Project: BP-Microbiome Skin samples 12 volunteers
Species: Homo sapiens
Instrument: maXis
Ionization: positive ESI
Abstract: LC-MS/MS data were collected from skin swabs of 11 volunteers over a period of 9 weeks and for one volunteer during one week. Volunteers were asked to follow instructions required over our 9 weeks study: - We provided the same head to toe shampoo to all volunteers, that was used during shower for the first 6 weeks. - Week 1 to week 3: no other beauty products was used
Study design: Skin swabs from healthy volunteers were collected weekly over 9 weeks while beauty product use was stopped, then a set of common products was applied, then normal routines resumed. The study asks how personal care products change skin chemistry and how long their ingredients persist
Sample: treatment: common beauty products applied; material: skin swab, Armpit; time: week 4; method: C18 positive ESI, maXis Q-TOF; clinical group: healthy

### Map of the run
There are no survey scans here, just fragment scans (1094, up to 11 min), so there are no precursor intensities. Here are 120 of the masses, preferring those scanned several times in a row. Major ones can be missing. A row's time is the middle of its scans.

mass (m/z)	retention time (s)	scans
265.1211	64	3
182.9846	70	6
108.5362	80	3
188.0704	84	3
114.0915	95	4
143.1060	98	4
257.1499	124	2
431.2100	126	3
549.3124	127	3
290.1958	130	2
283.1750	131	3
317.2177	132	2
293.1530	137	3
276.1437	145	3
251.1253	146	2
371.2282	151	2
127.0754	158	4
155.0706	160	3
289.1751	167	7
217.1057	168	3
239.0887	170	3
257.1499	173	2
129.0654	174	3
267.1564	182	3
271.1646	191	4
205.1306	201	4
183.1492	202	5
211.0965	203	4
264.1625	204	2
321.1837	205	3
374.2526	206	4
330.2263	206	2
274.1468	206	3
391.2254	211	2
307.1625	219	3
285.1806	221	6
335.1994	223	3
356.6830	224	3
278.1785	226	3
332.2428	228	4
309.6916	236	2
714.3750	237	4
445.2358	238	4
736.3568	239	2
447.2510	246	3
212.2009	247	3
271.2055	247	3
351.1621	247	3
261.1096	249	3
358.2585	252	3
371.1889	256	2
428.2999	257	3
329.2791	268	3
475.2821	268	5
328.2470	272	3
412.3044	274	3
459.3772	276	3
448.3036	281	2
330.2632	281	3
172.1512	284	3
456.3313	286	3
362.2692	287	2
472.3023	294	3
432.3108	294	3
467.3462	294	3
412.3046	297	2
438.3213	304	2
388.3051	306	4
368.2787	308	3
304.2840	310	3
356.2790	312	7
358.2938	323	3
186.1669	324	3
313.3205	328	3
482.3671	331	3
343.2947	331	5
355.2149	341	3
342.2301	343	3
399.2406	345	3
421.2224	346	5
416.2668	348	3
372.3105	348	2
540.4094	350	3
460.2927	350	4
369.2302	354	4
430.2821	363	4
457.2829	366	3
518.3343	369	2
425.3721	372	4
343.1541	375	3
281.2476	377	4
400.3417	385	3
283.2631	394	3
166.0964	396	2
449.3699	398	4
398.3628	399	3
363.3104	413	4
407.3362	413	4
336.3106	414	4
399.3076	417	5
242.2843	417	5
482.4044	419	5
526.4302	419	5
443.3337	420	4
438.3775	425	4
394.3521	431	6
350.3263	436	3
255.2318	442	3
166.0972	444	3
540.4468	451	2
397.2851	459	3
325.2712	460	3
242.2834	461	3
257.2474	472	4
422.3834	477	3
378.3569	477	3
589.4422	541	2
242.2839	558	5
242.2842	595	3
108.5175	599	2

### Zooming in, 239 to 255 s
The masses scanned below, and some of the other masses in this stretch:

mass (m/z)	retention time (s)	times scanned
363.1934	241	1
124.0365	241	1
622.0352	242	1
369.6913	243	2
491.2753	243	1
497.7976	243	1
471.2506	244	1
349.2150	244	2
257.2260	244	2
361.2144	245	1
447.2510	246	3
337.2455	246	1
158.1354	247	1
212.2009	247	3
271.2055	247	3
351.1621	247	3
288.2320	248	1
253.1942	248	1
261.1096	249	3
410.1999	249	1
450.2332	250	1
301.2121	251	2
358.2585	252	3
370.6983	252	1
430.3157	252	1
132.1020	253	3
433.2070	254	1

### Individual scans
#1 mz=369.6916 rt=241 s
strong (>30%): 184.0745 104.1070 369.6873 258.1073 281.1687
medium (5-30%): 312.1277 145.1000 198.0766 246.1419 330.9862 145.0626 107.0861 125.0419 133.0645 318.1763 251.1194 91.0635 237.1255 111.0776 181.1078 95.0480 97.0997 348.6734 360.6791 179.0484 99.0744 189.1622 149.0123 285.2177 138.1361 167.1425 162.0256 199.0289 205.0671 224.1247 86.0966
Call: By mass alone: 107.0861 C8H11+, 104.1070 C5H14NO+, 97.0997 C7H13+, 86.0966 C5H12N+.

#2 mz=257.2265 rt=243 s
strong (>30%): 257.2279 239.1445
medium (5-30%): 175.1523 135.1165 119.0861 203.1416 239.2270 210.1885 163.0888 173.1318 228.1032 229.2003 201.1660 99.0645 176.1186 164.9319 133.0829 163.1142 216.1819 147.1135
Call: Tentative composition C19H29+. A better scan would help confirm this. Some main peaks are unassigned, so the spectrum may be mixed.

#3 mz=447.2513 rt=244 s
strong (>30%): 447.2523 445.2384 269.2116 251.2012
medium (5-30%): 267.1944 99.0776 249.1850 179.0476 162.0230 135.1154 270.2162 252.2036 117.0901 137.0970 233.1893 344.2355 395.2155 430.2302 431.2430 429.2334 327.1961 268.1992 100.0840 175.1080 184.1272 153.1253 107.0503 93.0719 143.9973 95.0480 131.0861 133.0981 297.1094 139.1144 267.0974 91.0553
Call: Likely formula C21H38N2O6S ([M+H]+, ion C21H39N2O6S+). Likely class: Carboxylic acids and derivatives. A better scan would help confirm this.
Peak formulas, by exact mass: 447.2523 = precursor; 297.1094 = C10H21N2O6S+; 269.2116 = C16H29O3+; 267.1944 = C16H27O3+; 251.2012 = C16H27O2+; 249.1850 = C16H25O2+; 233.1893 = C16H25O+; 175.1080 = C7H15N2O3+; 162.0230 = C5H8NO3S+; 143.9973 = CH6NO5S+; 137.0970 = C9H13O+; 135.1154 = C10H15+; 133.0981 = C5H13N2O2+; 131.0861 = C10H11+; 117.0901 = C6H13O2+; 107.0503 = C7H7O+; 95.0480 = C6H7O+; 91.0553 = C7H7+

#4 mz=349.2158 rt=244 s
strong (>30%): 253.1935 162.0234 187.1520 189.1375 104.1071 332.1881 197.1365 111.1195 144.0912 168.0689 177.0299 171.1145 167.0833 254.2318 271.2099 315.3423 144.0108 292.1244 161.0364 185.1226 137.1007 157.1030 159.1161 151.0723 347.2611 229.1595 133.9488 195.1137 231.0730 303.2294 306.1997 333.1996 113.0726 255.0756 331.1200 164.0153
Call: Losses from the precursor: NH3 to 332.1881. By mass alone: 104.1071 C5H14NO+.

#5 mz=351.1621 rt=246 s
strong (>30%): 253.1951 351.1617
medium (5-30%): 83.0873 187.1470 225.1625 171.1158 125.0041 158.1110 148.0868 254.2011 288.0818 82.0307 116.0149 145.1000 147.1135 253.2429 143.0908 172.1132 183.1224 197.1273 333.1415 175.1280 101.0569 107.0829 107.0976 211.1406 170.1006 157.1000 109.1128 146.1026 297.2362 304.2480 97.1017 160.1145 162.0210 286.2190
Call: Tentative composition C19H27O4S+.

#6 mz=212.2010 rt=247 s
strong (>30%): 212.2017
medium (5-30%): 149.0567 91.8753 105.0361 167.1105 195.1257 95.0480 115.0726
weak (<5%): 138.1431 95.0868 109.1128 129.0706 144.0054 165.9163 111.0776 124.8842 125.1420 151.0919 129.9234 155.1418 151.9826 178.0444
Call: Tentative composition C13H26NO+. A better scan would help confirm this.

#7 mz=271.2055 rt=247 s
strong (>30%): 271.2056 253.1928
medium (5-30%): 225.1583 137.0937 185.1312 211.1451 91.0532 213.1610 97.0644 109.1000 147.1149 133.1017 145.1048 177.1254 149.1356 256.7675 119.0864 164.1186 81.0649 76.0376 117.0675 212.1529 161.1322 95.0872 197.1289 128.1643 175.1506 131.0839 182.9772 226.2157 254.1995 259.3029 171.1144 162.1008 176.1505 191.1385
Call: Ion formula C19H27O+; adduct and structure open.

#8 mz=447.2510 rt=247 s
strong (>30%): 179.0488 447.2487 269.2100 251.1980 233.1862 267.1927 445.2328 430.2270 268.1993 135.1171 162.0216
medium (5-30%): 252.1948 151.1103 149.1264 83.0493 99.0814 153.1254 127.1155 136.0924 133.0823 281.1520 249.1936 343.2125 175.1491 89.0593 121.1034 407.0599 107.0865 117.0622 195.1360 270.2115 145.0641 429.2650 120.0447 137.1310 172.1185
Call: Likely formula C21H38N2O6S ([M+H]+, ion C21H39N2O6S+). Likely class: Carboxylic acids and derivatives. A better scan would help confirm this.
Peak formulas, by exact mass: 447.2487 = precursor; 430.2270 = C21H36NO6S+ loss of NH3; 343.2125 = C18H31O6+; 269.2100 = C16H29O3+; 267.1927 = C11H27N2O5+; 252.1948 = C15H26NO2+; 233.1862 = C11H25N2O3+; 195.1360 = C12H19O2+; 175.1491 = C13H19+; 162.0216 = C5H8NO3S+; 151.1103 = C10H15O+; 145.0641 = C10H9O+; 137.1310 = C10H17+; 135.1171 = C10H15+; 120.0447 = C7H6NO+; 107.0865 = C8H11+; 99.0814 = C6H11O+; 83.0493 = C5H7O+

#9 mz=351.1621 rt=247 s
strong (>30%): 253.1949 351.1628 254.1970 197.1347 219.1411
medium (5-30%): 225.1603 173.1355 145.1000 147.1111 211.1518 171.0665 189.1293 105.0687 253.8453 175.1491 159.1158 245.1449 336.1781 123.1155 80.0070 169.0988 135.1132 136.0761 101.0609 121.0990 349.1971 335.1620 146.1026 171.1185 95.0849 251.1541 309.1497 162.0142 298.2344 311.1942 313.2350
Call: Tentative composition C19H27O4S+.

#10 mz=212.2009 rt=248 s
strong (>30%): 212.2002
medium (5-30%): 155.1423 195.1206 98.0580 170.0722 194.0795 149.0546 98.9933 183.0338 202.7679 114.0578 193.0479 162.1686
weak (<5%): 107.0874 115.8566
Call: Tentative composition C13H26NO+. A better scan would help confirm this.

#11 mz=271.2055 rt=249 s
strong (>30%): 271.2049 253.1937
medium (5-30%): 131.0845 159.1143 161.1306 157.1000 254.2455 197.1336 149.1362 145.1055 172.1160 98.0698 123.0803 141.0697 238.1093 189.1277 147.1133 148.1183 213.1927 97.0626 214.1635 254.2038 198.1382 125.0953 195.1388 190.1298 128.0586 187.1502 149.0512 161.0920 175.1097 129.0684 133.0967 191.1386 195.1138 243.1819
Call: Ion formula C19H27O+; adduct and structure open. Some main peaks are unassigned, so the spectrum may be mixed.

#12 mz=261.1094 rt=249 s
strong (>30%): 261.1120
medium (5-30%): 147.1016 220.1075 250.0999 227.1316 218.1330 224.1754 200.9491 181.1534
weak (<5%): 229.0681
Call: Tentative composition C13H18NaO4+. A better scan would help confirm this.

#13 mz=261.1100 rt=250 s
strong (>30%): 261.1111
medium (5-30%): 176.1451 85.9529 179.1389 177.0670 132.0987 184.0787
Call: Tentative composition C13H18NaO4+. A better scan would help confirm this.

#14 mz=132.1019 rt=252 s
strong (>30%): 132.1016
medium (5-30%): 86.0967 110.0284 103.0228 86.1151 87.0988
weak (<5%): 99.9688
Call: Likely formula C6H13NO2 ([M+H]+, ion C6H14NO2+).

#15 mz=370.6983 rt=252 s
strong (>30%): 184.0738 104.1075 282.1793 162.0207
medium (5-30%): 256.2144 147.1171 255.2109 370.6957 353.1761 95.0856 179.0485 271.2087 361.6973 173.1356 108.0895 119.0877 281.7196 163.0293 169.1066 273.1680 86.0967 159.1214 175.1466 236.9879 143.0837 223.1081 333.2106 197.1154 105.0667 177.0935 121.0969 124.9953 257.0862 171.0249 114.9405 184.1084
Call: By mass alone: 147.1171 C11H15+, 104.1075 C5H14NO+, 95.0856 C7H11+, 86.0967 C5H12N+.

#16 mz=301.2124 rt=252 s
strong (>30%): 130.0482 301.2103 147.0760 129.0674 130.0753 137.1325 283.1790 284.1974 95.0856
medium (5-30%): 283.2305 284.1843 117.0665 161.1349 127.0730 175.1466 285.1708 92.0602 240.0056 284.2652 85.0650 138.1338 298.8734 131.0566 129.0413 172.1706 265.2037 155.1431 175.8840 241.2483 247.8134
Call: Likely Gln-C10:0, CCCCCCCCCC(=O)NC(CCC(N)=O)C(=O)O or a close isomer (C15H28N2O4, [M+H]+). Likely class: Carboxylic acids and derivatives.
Candidates for C15H28N2O4 [M+H]+, with the chance of each: 31% Gln-C10:0, CCCCCCCCCC(=O)NC(CCC(N)=O)C(=O)O; 69% not listed
Peak formulas, by exact mass: 301.2103 = precursor; 284.1843 = C15H26NO4+ loss of NH3; 175.1466 = C13H19+; 172.1706 = C10H22NO+; 155.1431 = C10H19O+; 147.0760 = C5H11N2O3+; 137.1325 = C10H17+; 130.0482 = C5H8NO3+; 117.0665 = C4H9N2O2+; 95.0856 = C7H11+; 85.0650 = C5H9O+

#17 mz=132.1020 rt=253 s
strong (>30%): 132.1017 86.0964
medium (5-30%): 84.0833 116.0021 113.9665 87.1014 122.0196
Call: Tentatively Leucine, CC(C)CC(N)C(=O)O or a related isomer (C6H13NO2, [M+H]+). Likely class: Carboxylic acids and derivatives. A better scan would help confirm this.
Peak formulas, by exact mass: 132.1017 = precursor; 86.0964 = C5H12N+ loss of CH2O2

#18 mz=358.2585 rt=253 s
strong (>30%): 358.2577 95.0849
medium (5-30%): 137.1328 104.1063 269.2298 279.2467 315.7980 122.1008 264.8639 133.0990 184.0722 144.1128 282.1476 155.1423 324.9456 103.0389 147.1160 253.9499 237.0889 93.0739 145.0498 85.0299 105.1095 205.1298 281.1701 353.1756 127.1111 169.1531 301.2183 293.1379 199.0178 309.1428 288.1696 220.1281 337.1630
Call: Candidate ion formulas, none certain: C19H36NO5+, score 0.25. By mass alone: 137.1328 C10H17+, 104.1063 C5H14NO+, 103.0389 C4H7O3+.

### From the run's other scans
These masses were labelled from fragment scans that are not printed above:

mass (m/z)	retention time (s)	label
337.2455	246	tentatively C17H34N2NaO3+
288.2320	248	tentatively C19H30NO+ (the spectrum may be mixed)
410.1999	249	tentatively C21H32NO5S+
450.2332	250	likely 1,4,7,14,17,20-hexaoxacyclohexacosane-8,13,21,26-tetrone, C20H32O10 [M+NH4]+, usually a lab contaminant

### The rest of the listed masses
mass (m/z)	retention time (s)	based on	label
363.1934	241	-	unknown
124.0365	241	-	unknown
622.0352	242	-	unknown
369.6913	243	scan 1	unknown
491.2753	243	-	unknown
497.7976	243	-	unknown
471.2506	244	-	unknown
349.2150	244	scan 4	unknown
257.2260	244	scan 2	tentatively C19H29+ (the spectrum may be mixed)
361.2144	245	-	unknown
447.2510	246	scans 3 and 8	probably C21H38N2O6S [M+H]+
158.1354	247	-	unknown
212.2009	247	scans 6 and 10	tentatively C13H26NO+
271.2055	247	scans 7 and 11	probably C19H27O+
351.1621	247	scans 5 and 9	tentatively C19H27O4S+
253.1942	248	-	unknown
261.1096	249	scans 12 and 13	tentatively C13H18NaO4+
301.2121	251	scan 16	likely Gln-C10:0 or an isomer, C15H28N2O4 [M+H]+
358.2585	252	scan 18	unknown
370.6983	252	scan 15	unknown
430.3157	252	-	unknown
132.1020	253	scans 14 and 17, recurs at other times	tentatively Leucine or an isomer, C6H13NO2 [M+H]+ (perhaps background, or a peak's tail)
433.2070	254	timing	probably [M+H]+ of the molecule that gives 450.2332 (C20H32O10), usually a lab contaminant

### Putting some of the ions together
- At 250 s, 2 masses probably come from one molecule, likely 1,4,7,14,17,20-hexaoxacyclohexacosane-8,13,21,26-tetrone (C20H32O10), usually a lab contaminant: 450.2332 [M+NH4]+ and 433.2070 [M+H]+.